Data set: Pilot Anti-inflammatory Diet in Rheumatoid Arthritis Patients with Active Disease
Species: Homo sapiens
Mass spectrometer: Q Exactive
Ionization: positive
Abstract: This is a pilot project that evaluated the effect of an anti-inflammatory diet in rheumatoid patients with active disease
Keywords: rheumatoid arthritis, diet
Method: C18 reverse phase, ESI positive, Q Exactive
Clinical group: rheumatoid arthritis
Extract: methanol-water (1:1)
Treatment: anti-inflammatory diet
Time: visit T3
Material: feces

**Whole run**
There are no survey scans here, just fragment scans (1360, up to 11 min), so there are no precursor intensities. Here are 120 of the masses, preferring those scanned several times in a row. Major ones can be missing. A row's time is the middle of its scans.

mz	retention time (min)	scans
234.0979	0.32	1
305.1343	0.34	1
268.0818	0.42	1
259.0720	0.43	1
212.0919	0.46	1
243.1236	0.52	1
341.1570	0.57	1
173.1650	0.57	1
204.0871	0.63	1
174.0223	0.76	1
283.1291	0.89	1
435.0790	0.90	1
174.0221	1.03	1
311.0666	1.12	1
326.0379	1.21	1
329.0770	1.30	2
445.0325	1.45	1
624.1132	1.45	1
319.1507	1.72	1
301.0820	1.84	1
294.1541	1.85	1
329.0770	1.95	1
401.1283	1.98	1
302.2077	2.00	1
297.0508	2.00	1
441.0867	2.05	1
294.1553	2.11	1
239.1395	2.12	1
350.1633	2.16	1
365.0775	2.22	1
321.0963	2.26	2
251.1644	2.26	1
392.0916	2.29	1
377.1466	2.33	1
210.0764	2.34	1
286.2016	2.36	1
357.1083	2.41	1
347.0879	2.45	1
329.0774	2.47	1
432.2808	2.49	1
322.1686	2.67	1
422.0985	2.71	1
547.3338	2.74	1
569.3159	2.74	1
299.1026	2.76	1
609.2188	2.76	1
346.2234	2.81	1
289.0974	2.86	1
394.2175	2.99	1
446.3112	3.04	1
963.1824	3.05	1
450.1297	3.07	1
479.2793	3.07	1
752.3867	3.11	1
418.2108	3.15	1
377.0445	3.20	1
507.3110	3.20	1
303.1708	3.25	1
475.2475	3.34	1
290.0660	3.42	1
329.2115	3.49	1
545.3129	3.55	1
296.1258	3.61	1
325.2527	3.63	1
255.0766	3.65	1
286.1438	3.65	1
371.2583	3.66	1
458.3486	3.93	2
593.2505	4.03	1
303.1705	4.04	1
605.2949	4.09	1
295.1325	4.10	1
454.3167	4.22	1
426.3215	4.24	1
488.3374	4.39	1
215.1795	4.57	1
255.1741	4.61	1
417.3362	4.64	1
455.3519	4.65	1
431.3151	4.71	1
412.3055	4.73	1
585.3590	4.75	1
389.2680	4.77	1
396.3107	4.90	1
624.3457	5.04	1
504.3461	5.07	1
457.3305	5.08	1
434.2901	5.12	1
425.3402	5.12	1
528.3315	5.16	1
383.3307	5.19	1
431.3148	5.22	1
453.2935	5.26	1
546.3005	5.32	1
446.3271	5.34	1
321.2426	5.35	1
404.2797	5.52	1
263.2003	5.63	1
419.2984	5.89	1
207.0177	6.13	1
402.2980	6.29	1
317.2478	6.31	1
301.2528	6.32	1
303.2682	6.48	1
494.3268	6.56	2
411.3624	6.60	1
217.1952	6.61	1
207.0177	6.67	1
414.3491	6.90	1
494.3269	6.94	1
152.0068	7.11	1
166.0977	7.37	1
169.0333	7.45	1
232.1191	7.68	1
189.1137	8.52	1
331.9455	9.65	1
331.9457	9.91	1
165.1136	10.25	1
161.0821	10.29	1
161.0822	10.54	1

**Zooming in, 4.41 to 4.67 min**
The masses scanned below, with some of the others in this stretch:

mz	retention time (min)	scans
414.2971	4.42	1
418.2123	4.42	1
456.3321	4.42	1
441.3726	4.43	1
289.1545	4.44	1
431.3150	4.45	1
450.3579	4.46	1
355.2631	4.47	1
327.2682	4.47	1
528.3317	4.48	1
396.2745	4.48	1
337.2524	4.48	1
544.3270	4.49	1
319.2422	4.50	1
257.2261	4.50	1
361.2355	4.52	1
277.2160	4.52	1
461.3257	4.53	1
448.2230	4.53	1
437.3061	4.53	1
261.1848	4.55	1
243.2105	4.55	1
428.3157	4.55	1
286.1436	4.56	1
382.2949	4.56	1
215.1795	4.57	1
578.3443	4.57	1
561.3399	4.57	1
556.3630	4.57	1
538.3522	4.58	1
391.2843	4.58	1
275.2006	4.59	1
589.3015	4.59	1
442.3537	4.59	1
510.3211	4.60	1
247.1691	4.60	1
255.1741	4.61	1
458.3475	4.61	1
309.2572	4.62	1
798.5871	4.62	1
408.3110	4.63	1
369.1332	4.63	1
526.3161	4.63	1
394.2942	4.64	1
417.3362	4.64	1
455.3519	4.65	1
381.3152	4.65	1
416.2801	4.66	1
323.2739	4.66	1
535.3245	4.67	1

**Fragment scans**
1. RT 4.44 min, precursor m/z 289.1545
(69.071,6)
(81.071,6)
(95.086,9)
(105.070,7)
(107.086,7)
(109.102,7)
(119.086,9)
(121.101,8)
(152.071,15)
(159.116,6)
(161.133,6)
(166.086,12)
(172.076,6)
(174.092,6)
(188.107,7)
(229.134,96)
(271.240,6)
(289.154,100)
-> Tentative composition C16H21N2O3+. (p = 0.85).
Annotated peaks: 289.154 precursor | 229.134 C14H17N2O+ | 188.107 C12H14NO+ | 174.092 C11H12NO+ | 172.076 C11H10NO+ | 166.086 C9H12NO2+ | 161.133 C12H17+ | 159.116 C12H15+ | 152.071 C8H10NO2+ | 121.101 C9H13+ | 119.086 C9H11+ | 109.102 C8H13+ | 107.086 C8H11+ | 105.070 C8H9+ | 95.086 C7H11+ | 81.071 C6H9+ | 69.071 C5H9+

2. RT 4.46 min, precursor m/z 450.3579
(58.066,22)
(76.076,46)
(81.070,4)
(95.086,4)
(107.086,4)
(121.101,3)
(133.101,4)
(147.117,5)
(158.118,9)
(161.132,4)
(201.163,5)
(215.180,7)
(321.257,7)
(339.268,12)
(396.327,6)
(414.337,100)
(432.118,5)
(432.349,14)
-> Ion formula C27H48NO4+; adduct and structure open. (p = 1.00). Class: Steroids and steroid derivatives.
Annotated peaks: 432.349 C27H46NO3+ | 414.337 C27H44NO2+ | 396.327 C27H42NO+ | 339.268 C24H35O+ | 321.257 C24H33+ | 215.180 C16H23+ | 201.163 C15H21+ | 161.132 C12H17+ | 158.118 C8H16NO2+ | 147.117 C11H15+ | 133.101 C10H13+ | 107.086 C8H11+ | 95.086 C7H11+ | 76.076 C3H10NO+ | 58.066 C3H8N+

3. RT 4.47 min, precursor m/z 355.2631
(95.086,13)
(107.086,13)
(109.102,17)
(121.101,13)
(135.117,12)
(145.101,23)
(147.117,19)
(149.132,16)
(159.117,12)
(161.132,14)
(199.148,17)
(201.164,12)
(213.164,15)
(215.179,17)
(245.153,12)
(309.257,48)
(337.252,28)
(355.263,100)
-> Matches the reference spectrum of 12-Ketolithocholic acid. Formula C24H38O4, ion [M+H-2H2O]+, structure CC(CCC(=O)O)C1CCC2C3CCC4CC(O)CCC4(C)C3CC(=O)C12C. Belongs to Lipids and lipid-like molecules > Steroids and steroid derivatives.
Annotated peaks: 355.263 precursor | 337.252 C24H33O+ | 309.257 C23H33+ | 245.153 C16H21O2+ | 215.179 C16H23+ | 213.164 C16H21+ | 201.164 C15H21+ | 199.148 C15H19+ | 161.132 C12H17+ | 159.117 C12H15+ | 149.132 C11H17+ | 147.117 C11H15+ | 145.101 C11H13+ | 135.117 C10H15+ | 121.101 C9H13+ | 109.102 C8H13+ | 107.086 C8H11+ | 95.086 C7H11+

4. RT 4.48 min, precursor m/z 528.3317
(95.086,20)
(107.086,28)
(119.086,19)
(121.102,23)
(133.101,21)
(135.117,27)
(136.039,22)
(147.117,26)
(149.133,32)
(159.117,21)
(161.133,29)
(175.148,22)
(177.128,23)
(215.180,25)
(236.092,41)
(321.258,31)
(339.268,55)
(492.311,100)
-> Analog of Ldopa-hdca (CC(CCC(=O)NC(Cc1ccc(O)c(O)c1)C(=O)O)C1CCC2C3CC(O)C4CC(O)CCC4(C)C3CCC12C); mass difference -44.0262, -C2H4O. Ion C31H46NO6+, neutral C31H45NO6. The link is tentative.
Annotated peaks: 492.311 C31H42NO4+ | 339.268 C24H35O+ | 321.258 C24H33+ | 236.092 C12H14NO4+ | 215.180 C16H23+ | 177.128 C12H17O+ | 175.148 C13H19+ | 161.133 C12H17+ | 159.117 C12H15+ | 149.133 C11H17+ | 147.117 C11H15+ | 135.117 C10H15+ | 133.101 C10H13+ | 121.102 C9H13+ | 119.086 C9H11+ | 107.086 C8H11+ | 95.086 C7H11+

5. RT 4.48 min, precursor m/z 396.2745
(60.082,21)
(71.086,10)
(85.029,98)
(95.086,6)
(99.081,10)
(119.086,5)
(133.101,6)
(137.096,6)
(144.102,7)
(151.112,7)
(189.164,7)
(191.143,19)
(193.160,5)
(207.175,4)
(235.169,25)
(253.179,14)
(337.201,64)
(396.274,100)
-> Level 3: CAR 15:3;O | C22H37NO5 | [M+H]+.
Annotated peaks: 396.274 precursor | 337.201 C19H29O5+ | 253.179 C15H25O3+ | 235.169 C15H23O2+ | 207.175 C14H23O+ | 193.160 C13H21O+ | 191.143 C13H19O+ | 189.164 C14H21+ | 151.112 C10H15O+ | 144.102 C7H14NO2+ | 137.096 C9H13O+ | 133.101 C10H13+ | 119.086 C9H11+ | 99.081 C6H11O+ | 95.086 C7H11+ | 85.029 C4H5O2+ | 71.086 C5H11+ | 60.082 C3H10N+

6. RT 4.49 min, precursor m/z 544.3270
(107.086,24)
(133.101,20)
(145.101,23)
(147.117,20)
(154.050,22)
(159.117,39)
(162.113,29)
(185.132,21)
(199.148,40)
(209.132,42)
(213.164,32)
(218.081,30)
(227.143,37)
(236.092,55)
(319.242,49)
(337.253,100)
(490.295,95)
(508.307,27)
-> Ion C31H46NO7+, likely [M+H]+ of C31H45NO7; structure open. (p = 0.92). Class: Steroids and steroid derivatives.
Ranked candidates for C31H45NO7 [M+H]+: CC(CCC(=O)Nc1ccc(O)c(C(=O)O)c1)C1CCC2C3C(O)CC4CC(O)CCC4(C)C3CC(O)C12C (in silico) 17% | other 83%
Annotated peaks: 508.307 C31H42NO5+ | 490.295 C31H40NO4+ | 337.253 C24H33O+ | 319.242 C24H31+ | 236.092 C12H14NO4+ | 227.143 C16H19O+ | 218.081 C12H12NO3+ | 213.164 C16H21+ | 209.132 C16H17+ | 199.148 C15H19+ | 185.132 C14H17+ | 162.113 C7H16NO3+ | 159.117 C12H15+ | 154.050 C7H8NO3+ | 147.117 C11H15+ | 145.101 C11H13+ | 133.101 C10H13+ | 107.086 C8H11+

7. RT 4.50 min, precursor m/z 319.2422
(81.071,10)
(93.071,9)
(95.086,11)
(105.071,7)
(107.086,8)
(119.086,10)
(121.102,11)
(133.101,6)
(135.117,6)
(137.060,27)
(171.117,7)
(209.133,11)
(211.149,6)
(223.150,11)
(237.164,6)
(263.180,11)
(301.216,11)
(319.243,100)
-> Tentative composition C24H31+. This ion alone may not settle the call. (p = 0.88).
Annotated peaks: 319.243 precursor | 263.180 C20H23+ | 237.164 C18H21+ | 223.150 C17H19+ | 211.149 C16H19+ | 209.133 C16H17+ | 171.117 C13H15+ | 135.117 C10H15+ | 133.101 C10H13+ | 121.102 C9H13+ | 119.086 C9H11+ | 107.086 C8H11+ | 105.071 C8H9+ | 95.086 C7H11+ | 93.071 C7H9+ | 81.071 C6H9+

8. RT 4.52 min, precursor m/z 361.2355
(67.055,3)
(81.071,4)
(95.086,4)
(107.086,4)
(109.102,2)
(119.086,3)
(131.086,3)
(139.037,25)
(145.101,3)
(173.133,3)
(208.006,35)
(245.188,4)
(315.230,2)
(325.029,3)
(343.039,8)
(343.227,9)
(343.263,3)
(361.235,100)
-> Ion formula C20H34NaO4+; adduct and structure open.

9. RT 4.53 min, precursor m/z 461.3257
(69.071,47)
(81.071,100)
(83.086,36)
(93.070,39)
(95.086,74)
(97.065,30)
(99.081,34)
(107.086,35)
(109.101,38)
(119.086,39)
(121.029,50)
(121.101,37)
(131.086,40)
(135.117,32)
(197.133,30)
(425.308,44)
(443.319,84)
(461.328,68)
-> Tentative composition C28H45O5+. (p = 0.89).
Annotated peaks: 461.328 precursor | 197.133 C15H17+ | 135.117 C10H15+ | 131.086 C10H11+ | 121.101 C9H13+ | 121.029 C7H5O2+ | 119.086 C9H11+ | 109.101 C8H13+ | 107.086 C8H11+ | 99.081 C6H11O+ | 97.065 C6H9O+ | 95.086 C7H11+ | 93.070 C7H9+ | 83.086 C6H11+ | 81.071 C6H9+ | 69.071 C5H9+

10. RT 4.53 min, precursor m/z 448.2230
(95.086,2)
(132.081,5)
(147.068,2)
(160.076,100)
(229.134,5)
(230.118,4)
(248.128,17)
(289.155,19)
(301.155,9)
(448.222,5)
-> Ion C26H30N3O4+, likely [M+H]+ of C26H29N3O4; structure open. (p = 0.70).
Annotated peaks: 448.222 precursor | 301.155 C17H21N2O3+ | 289.155 C16H21N2O3+ | 248.128 C14H18NO3+ | 229.134 C14H17N2O+ | 160.076 C10H10NO+ | 132.081 C9H10N+

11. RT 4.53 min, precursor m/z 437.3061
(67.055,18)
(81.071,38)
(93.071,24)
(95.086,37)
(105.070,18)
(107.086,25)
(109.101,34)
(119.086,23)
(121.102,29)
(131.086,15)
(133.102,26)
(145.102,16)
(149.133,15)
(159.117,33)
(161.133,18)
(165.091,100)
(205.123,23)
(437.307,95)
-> Ion formula C29H41O3+; adduct and structure open. (p = 0.99).
Annotated peaks: 437.307 precursor | 205.123 C13H17O2+ | 165.091 C10H13O2+ | 161.133 C12H17+ | 159.117 C12H15+ | 149.133 C11H17+ | 145.102 C11H13+ | 133.102 C10H13+ | 131.086 C10H11+ | 121.102 C9H13+ | 119.086 C9H11+ | 109.101 C8H13+ | 107.086 C8H11+ | 105.070 C8H9+ | 95.086 C7H11+ | 93.071 C7H9+ | 81.071 C6H9+ | 67.055 C5H7+

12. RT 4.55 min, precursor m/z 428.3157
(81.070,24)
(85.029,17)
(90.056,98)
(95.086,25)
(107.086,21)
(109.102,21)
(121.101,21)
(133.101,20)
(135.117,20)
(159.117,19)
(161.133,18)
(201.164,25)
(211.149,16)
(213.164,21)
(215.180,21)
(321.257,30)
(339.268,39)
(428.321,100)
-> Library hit: Alanine conjugated chenodeoxycholic acid; C27H45NO5; [M+H-2H2O]+; CC(NC(=O)CCC(C)C1CCC2C3C(O)CC4CC(O)CCC4(C)C3CCC12C)C(=O)O. The isomer Ala-HDCA (CC(NC(=O)CCC(C)C1CCC2C3CC(O)C4CC(O)CCC4(C)C3CCC12C)C(=O)O) fits about as well.
Annotated peaks: 428.321 precursor | 339.268 C24H35O+ | 321.257 C24H33+ | 215.180 C16H23+ | 213.164 C16H21+ | 211.149 C16H19+ | 201.164 C15H21+ | 161.133 C12H17+ | 159.117 C12H15+ | 135.117 C10H15+ | 133.101 C10H13+ | 121.101 C9H13+ | 109.102 C8H13+ | 107.086 C8H11+ | 95.086 C7H11+ | 90.056 C3H8NO2+ | 81.070 C6H9+

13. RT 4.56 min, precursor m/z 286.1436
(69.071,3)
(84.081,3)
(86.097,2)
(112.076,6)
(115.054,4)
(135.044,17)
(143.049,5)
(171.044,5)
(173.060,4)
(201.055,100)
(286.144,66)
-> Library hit: Piperine; C17H19NO3; [M+H]+; O=C(C=CC=Cc1ccc2c(c1)OCO2)N1CCCCC1. Compound class: Alkaloids and derivatives.
Annotated peaks: 286.144 precursor | 201.055 C12H9O3+ from *C(=O)C=CC=Cc1ccc2c(c1)OCO2 | 173.060 C11H9O2+ from *C=CC=Cc1ccc2c(c1)OCO2 | 171.044 C11H7O2+ | 143.049 C10H7O+ | 135.044 C8H7O2+ | 115.054 C9H7+ | 112.076 C6H10NO+ from *C(=O)N1CCCCC1 | 86.097 C5H12N+ from *N1CCCCC1 | 84.081 C5H10N+ tetrahydropyridinium (piperidine type) | 69.071 C5H9+

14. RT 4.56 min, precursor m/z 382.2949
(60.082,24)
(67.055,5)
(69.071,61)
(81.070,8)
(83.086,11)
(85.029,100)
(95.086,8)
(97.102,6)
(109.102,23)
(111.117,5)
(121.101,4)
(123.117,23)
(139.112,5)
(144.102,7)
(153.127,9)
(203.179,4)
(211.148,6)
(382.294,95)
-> Level 3: related to CAR 18:2, with -C3H6 (-42.0470 Da). So [M+H]+ of C22H39NO4. Most simply C3H6 fewer (shorter chain), position undetermined. The formula is firmer than the structure.
Annotated peaks: 382.294 precursor | 203.179 C15H23+ | 144.102 C7H14NO2+ | 123.117 C9H15+ | 121.101 C9H13+ | 111.117 C8H15+ | 109.102 C8H13+ | 97.102 C7H13+ | 95.086 C7H11+ | 85.029 C4H5O2+ | 83.086 C6H11+ | 81.070 C6H9+ | 69.071 C5H9+ | 67.055 C5H7+ | 60.082 C3H10N+

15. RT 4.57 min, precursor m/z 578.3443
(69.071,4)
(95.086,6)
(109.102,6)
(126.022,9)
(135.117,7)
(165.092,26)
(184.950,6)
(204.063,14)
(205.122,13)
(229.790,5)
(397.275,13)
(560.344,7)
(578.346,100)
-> Tyr-DCA, CC(CCC(=O)NC(Cc1ccc(O)cc1)C(=O)O)C1CCC2C3CCC4CC(O)CCC4(C)C3CC(O)C12C or a close isomer (C33H49NO6, [M+Na]+). (p = 0.91). Class: Steroids and steroid derivatives. This ion alone may not settle the call.
Annotated peaks: 578.346 precursor | 397.275 C26H37O3+ | 205.122 C13H17O2+ | 204.063 C9H11NNaO3+ | 165.092 C10H13O2+ | 135.117 C10H15+ | 109.102 C8H13+ | 95.086 C7H11+ | 69.071 C5H9+

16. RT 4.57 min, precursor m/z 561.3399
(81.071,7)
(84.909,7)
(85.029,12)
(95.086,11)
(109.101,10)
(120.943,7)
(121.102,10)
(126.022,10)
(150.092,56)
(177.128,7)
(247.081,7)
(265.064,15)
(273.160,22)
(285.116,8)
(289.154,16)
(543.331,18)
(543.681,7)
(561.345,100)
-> Neutral losses: H2O to 543.331. Fragments with one fitting formula: 150.092 C9H12NO+, 121.102 C9H13+, 109.101 C8H13+, 95.086 C7H11+, 85.029 C4H5O2+, 81.071 C6H9+.

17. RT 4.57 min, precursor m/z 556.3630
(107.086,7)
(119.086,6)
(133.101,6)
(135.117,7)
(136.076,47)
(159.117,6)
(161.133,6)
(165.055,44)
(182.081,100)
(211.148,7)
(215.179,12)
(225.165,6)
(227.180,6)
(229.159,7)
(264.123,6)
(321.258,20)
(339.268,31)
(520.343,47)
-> Comes out with scan 15, and the two masses fit one molecule, C33H49NO6, as [M+Na]+ there and [M+H]+ here. Tyr-DCA, CC(CCC(=O)NC(Cc1ccc(O)cc1)C(=O)O)C1CCC2C3CCC4CC(O)CCC4(C)C3CC(O)C12C or a close isomer (C33H49NO6, [M+H]+). (p = 0.97). Class: Steroids and steroid derivatives.
Ranked candidates for C33H49NO6 [M+H]+: Tyr-DCA, CC(CCC(=O)NC(Cc1ccc(O)cc1)C(=O)O)C1CCC2C3CCC4CC(O)CCC4(C)C3CC(O)C12C 43% | Tyr-CDCA, CC(CCC(=O)NC(Cc1ccc(O)cc1)C(=O)O)C1CCC2C3C(O)CC4CC(O)CCC4(C)C3CCC12C 8% | other 49%
Annotated peaks: 520.343 C33H46NO4+ | 339.268 C24H35O+ | 321.258 C24H33+ | 264.123 C14H18NO4+ | 229.159 C16H21O+ | 227.180 C17H23+ | 225.165 C17H21+ | 215.179 C16H23+ | 211.148 C16H19+ | 182.081 C9H12NO3+ | 165.055 C9H9O3+ | 161.133 C12H17+ | 159.117 C12H15+ | 136.076 C8H10NO+ | 135.117 C10H15+ | 133.101 C10H13+ | 119.086 C9H11+ | 107.086 C8H11+

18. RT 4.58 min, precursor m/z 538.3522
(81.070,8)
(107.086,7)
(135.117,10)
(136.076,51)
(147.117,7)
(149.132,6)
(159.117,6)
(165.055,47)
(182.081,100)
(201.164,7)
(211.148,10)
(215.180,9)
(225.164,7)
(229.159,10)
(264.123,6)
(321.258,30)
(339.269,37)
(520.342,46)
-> Ion formula C33H48NO5+; adduct and structure open. (p = 1.00). Class: Steroids and steroid derivatives.
Annotated peaks: 520.342 C33H46NO4+ | 339.269 C24H35O+ | 321.258 C24H33+ | 264.123 C14H18NO4+ | 229.159 C16H21O+ | 225.164 C17H21+ | 215.180 C16H23+ | 211.148 C16H19+ | 201.164 C15H21+ | 182.081 C9H12NO3+ | 165.055 C9H9O3+ | 159.117 C12H15+ | 149.132 C11H17+ | 147.117 C11H15+ | 136.076 C8H10NO+ | 135.117 C10H15+ | 107.086 C8H11+ | 81.070 C6H9+

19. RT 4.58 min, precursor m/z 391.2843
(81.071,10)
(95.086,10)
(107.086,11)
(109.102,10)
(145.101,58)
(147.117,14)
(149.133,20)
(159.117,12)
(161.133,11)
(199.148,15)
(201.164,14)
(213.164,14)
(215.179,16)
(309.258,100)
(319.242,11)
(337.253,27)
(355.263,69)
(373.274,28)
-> Putatively 12-Ketolithocholic acid (C24H38O4, [M+H]+): CC(CCC(=O)O)C1CCC2C3CCC4CC(O)CCC4(C)C3CC(=O)C12C. Compound class: Lipids and lipid-like molecules > Steroids and steroid derivatives.
Annotated peaks: 373.274 C24H37O3+ | 355.263 C24H35O2+ | 337.253 C24H33O+ | 319.242 C24H31+ | 309.258 C23H33+ | 215.179 C16H23+ | 213.164 C16H21+ | 201.164 C15H21+ | 199.148 C15H19+ | 161.133 C12H17+ | 159.117 C12H15+ | 149.133 C11H17+ | 147.117 C11H15+ | 145.101 C11H13+ | 109.102 C8H13+ | 107.086 C8H11+ | 95.086 C7H11+ | 81.071 C6H9+

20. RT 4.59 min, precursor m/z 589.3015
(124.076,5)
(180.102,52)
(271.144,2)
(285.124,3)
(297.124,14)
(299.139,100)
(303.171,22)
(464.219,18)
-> [M+H]+ of C33H40N4O6; a weak lead is C=CC1=C(C)C(Cc2[nH]c(Cc3[nH]c(C=C4NC(=O)C(C)=C4CC)c(C)c3CCC(=O)O)c(CCC(=O)O)c2C)NC1=O or something close to it. (p = 0.51). Class: Tetrapyrroles and derivatives.
Annotated peaks: 464.219 C26H30N3O5+ | 303.171 C17H23N2O3+ | 299.139 C17H19N2O3+ | 297.124 C17H17N2O3+ | 180.102 C10H14NO2+ | 124.076 C7H10NO+

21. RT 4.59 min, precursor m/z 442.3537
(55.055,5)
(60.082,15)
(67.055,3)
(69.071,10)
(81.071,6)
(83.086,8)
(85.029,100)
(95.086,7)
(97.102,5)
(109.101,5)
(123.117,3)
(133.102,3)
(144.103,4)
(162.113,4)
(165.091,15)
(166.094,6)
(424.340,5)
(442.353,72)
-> [M+H]+ of CAR 18:1;O, C25H47NO5 (rule-based lipid annotation).
Annotated peaks: 442.353 precursor | 165.091 C10H13O2+ | 162.113 C7H16NO3+ | 144.103 C7H14NO2+ | 109.101 C8H13+ | 97.102 C7H13+ | 95.086 C7H11+ | 85.029 C4H5O2+ | 83.086 C6H11+ | 81.071 C6H9+ | 69.071 C5H9+ | 60.082 C3H10N+ | 55.055 C4H7+

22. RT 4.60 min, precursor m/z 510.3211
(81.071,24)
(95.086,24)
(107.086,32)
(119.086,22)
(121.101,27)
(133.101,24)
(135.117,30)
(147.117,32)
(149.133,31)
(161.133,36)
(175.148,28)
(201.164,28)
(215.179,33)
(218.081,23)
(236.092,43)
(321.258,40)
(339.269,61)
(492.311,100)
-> Tentative composition C31H44NO5+. (p = 0.80).
Annotated peaks: 492.311 C31H42NO4+ | 339.269 C24H35O+ | 321.258 C24H33+ | 236.092 C12H14NO4+ | 218.081 C12H12NO3+ | 215.179 C16H23+ | 201.164 C15H21+ | 175.148 C13H19+ | 161.133 C12H17+ | 149.133 C11H17+ | 147.117 C11H15+ | 135.117 C10H15+ | 133.101 C10H13+ | 121.101 C9H13+ | 119.086 C9H11+ | 107.086 C8H11+ | 95.086 C7H11+ | 81.071 C6H9+

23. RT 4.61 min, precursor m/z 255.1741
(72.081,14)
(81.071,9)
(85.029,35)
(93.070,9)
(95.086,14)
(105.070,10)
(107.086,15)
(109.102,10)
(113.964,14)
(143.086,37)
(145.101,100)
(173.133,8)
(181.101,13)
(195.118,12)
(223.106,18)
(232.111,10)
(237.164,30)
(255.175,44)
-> Tentative composition C18H23O+. (p = 0.50).
Annotated peaks: 255.175 precursor | 237.164 C18H21+ | 195.118 C15H15+ | 181.101 C14H13+ | 173.133 C13H17+ | 145.101 C11H13+ | 143.086 C11H11+ | 109.102 C8H13+ | 107.086 C8H11+ | 105.070 C8H9+ | 95.086 C7H11+ | 93.070 C7H9+ | 81.071 C6H9+

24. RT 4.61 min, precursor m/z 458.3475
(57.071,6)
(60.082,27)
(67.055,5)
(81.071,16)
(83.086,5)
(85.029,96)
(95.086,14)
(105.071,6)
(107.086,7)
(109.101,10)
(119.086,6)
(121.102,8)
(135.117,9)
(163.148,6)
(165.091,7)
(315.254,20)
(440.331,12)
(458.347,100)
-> [M+H]+ of CAR 18:1;O2, C25H47NO6 (rule-based lipid annotation). Only the carbons, unsaturation and extra oxygens of the chain are known.
Annotated peaks: 458.347 precursor | 315.254 C18H35O4+ | 165.091 C10H13O2+ | 163.148 C12H19+ | 135.117 C10H15+ | 121.102 C9H13+ | 119.086 C9H11+ | 109.101 C8H13+ | 107.086 C8H11+ | 105.071 C8H9+ | 95.086 C7H11+ | 85.029 C4H5O2+ | 83.086 C6H11+ | 81.071 C6H9+ | 67.055 C5H7+ | 60.082 C3H10N+ | 57.071 C4H9+

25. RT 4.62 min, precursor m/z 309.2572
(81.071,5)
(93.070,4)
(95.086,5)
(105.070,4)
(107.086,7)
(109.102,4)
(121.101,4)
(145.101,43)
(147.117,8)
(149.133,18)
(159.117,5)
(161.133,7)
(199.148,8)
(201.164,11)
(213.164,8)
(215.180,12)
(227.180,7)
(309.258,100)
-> Ion formula C23H33+; adduct and structure open. Possibly formed in the source. (p = 0.97).
Annotated peaks: 309.258 precursor | 227.180 C17H23+ | 215.180 C16H23+ | 213.164 C16H21+ | 201.164 C15H21+ | 199.148 C15H19+ | 161.133 C12H17+ | 159.117 C12H15+ | 149.133 C11H17+ | 147.117 C11H15+ | 145.101 C11H13+ | 121.101 C9H13+ | 109.102 C8H13+ | 107.086 C8H11+ | 105.070 C8H9+ | 95.086 C7H11+ | 93.070 C7H9+ | 81.071 C6H9+

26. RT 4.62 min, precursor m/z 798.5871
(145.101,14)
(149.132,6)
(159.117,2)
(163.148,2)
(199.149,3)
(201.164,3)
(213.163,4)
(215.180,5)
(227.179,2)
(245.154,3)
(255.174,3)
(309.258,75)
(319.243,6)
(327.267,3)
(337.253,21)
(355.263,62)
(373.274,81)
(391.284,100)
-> Elutes with scan 19, and the two masses fit one molecule, C24H38O4, as [M+H]+ there and [2M+NH4]+ here. Likely 12-Ketolithocholic acid, CC(CCC(=O)O)C1CCC2C3CCC4CC(O)CCC4(C)C3CC(=O)C12C or a close isomer (C24H38O4, [2M+NH4]+). (p = 0.75). Class: Steroids and steroid derivatives. This ion alone may not settle the call.
Annotated peaks: 391.284 C24H39O4+ | 373.274 C24H37O3+ | 355.263 C24H35O2+ | 337.253 C24H33O+ | 319.243 C24H31+ | 309.258 C23H33+ | 215.180 C16H23+ | 149.132 C11H17+ | 145.101 C11H13+

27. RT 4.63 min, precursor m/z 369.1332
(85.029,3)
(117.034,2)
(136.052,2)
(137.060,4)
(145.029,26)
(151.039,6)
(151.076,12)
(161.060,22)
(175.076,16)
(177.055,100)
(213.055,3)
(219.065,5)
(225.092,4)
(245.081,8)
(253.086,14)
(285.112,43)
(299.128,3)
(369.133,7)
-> C21H20O6, seen as [M+H]+. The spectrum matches curcumin, COc1cc(C=CC(=O)CC(=O)C=Cc2ccc(O)c(OC)c2)ccc1O (MSI level 2). Ambiguous: COc1ccc(C=CC(=O)CC(=O)C=Cc2cccc(O)c2OC)cc1O fits too. Class: Diarylheptanoids.
Annotated peaks: 369.133 precursor | 299.128 C18H19O4+ | 285.112 C17H17O4+ | 253.086 C16H13O3+ | 245.081 C14H13O4+ | 225.092 C15H13O2+ | 219.065 C12H11O4+ | 213.055 C13H9O3+ | 177.055 C10H9O3+ | 175.076 C11H11O2+ | 161.060 C10H9O2+ | 151.076 C9H11O2+ | 151.039 C8H7O3+ | 145.029 C9H5O2+ | 137.060 C8H9O2+ | 117.034 C8H5O+

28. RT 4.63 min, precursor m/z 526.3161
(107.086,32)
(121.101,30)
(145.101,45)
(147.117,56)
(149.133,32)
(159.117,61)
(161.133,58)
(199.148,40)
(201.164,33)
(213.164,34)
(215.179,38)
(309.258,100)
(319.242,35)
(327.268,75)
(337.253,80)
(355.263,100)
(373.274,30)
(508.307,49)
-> Tentative composition C31H44NO6+. This scan alone may not settle the call. (p = 0.77).
Annotated peaks: 508.307 C31H42NO5+ | 373.274 C24H37O3+ | 355.263 C24H35O2+ | 337.253 C24H33O+ | 327.268 C23H35O+ | 319.242 C24H31+ | 309.258 C23H33+ | 215.179 C16H23+ | 213.164 C16H21+ | 201.164 C15H21+ | 199.148 C15H19+ | 161.133 C12H17+ | 159.117 C12H15+ | 149.133 C11H17+ | 147.117 C11H15+ | 145.101 C11H13+ | 121.101 C9H13+ | 107.086 C8H11+

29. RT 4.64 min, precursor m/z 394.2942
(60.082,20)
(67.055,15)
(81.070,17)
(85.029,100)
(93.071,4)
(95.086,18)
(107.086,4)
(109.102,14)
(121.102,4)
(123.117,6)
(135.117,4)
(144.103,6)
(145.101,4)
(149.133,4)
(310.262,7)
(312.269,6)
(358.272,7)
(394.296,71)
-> [M+H]+ of CAR 16:3, C23H39NO4 (rule-based lipid annotation).
Annotated peaks: 394.296 precursor | 312.269 C22H34N+ | 149.133 C11H17+ | 145.101 C11H13+ | 144.103 C7H14NO2+ | 135.117 C10H15+ | 123.117 C9H15+ | 121.102 C9H13+ | 109.102 C8H13+ | 107.086 C8H11+ | 95.086 C7H11+ | 93.071 C7H9+ | 85.029 C4H5O2+ | 81.070 C6H9+ | 67.055 C5H7+ | 60.082 C3H10N+

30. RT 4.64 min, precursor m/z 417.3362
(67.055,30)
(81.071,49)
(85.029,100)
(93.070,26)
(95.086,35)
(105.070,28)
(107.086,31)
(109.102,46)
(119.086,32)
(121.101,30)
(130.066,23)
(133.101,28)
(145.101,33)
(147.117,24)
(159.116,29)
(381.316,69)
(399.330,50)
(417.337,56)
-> Ion formula C27H45O3+; adduct and structure open. (p = 1.00). Class: Steroids and steroid derivatives.
Ranked candidates: Secalciferol, C=C1CCC(O)CC1=CC=C1CCCC2(C)C1CCC2C(C)CCC(O)C(C)(C)O as [M+H]+ 13% | Calcitriol, C=C1C(=CC=C2CCCC3(C)C2CCC3C(C)CCCC(C)(C)O)CC(O)CC1O as [M+H]+ 5% | epoxy-7alpha-hydroxycholesterol, CC(CCC1OC1(C)C)C1CCC2C3C(O)C=C4CC(O)CCC4(C)C3CCC12C as [M+H]+ 4% | CC(CCCC(C)(O)CO)C1CCC2C3C(O)C(O)C4CC(O)CCC4(C)C3CCC12C as [M+H-2H2O]+ 3% | other 75%
Annotated peaks: 417.337 precursor | 381.316 C27H41O+ | 159.116 C12H15+ | 147.117 C11H15+ | 145.101 C11H13+ | 133.101 C10H13+ | 121.101 C9H13+ | 119.086 C9H11+ | 109.102 C8H13+ | 107.086 C8H11+ | 105.070 C8H9+ | 95.086 C7H11+ | 93.070 C7H9+ | 85.029 C4H5O2+ | 81.071 C6H9+ | 67.055 C5H7+

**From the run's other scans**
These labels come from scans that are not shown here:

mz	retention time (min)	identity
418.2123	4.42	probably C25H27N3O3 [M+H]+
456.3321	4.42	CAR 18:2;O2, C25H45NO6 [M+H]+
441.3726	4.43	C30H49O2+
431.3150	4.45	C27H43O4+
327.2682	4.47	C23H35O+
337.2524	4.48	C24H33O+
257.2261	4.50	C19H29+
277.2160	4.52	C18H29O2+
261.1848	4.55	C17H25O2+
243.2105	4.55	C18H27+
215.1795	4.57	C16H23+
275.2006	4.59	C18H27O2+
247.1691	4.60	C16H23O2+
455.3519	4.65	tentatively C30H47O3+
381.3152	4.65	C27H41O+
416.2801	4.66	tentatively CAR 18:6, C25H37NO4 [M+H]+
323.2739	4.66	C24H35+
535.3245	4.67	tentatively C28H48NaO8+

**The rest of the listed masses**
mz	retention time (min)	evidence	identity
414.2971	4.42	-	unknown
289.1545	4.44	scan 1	tentatively C16H21N2O3+
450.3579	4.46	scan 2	C27H48NO4+
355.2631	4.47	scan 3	putatively 12-Ketolithocholic acid, C24H38O4 [M+H-2H2O]+
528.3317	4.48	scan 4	C31H46NO6+
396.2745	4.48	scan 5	CAR 15:3;O, C22H37NO5 [M+H]+
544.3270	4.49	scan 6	probably C31H45NO7 [M+H]+
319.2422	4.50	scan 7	tentatively C24H31+
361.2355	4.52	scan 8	probably C20H34NaO4+
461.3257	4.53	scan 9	tentatively C28H45O5+
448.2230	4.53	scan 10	probably C26H29N3O4 [M+H]+
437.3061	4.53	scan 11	C29H41O3+
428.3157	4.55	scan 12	putatively Alanine conjugated chenodeoxycholic acid or an isomer, C27H45NO5 [M+H-2H2O]+
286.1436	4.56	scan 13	putatively Piperine, C17H19NO3 [M+H]+
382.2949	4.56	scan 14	probably C22H39NO4 [M+H]+
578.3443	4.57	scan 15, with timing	probably [M+Na]+ of the molecule that gives 556.3630 (Tyr-DCA or an isomer)
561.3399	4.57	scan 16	unknown
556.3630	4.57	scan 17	Tyr-DCA or an isomer, C33H49NO6 [M+H]+
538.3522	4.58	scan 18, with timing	probably [M+H-H2O]+ of the molecule that gives 556.3630 (Tyr-DCA or an isomer)
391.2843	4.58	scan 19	putatively 12-Ketolithocholic acid, C24H38O4 [M+H]+
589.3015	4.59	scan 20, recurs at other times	tentatively C=CC1=C(C)C(Cc2[nH]c(Cc3[nH]c(C=C4NC(=O)C(C)=C4CC)c(C)c3CCC(=O)O)c(CCC(=O)O)c2C)NC1=O or an isomer, C33H40N4O6 [M+H]+ (perhaps background, or a peak's tail)
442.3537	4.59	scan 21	CAR 18:1;O, C25H47NO5 [M+H]+
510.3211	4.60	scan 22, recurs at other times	tentatively C31H44NO5+ (perhaps background, or a peak's tail)
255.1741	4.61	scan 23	tentatively C18H23O+
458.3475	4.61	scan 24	CAR 18:1;O2, C25H47NO6 [M+H]+
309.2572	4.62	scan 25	probably C23H33+
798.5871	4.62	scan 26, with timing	probably [2M+NH4]+ of the molecule that gives 391.2843 (putatively 12-Ketolithocholic acid)
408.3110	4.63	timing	probably [M+NH4]+ of the molecule that gives 391.2843 (putatively 12-Ketolithocholic acid)
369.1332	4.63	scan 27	putatively curcumin or an isomer, C21H20O6 [M+H]+
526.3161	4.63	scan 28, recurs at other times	tentatively C31H44NO6+ (perhaps background, or a peak's tail)
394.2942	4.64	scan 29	CAR 16:3, C23H39NO4 [M+H]+
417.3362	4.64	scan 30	C27H45O3+

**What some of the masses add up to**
- At 4.57 min, 3 masses probably come from one molecule, Tyr-DCA or an isomer (C33H49NO6): 556.3630 [M+H]+, 578.3443 [M+Na]+ and 538.3522 [M+H-H2O]+.
- At 4.58 min, 3 masses probably come from one molecule, putatively 12-Ketolithocholic acid (C24H38O4): 391.2843 [M+H]+, 408.3110 [M+NH4]+ and 798.5871 [2M+NH4]+.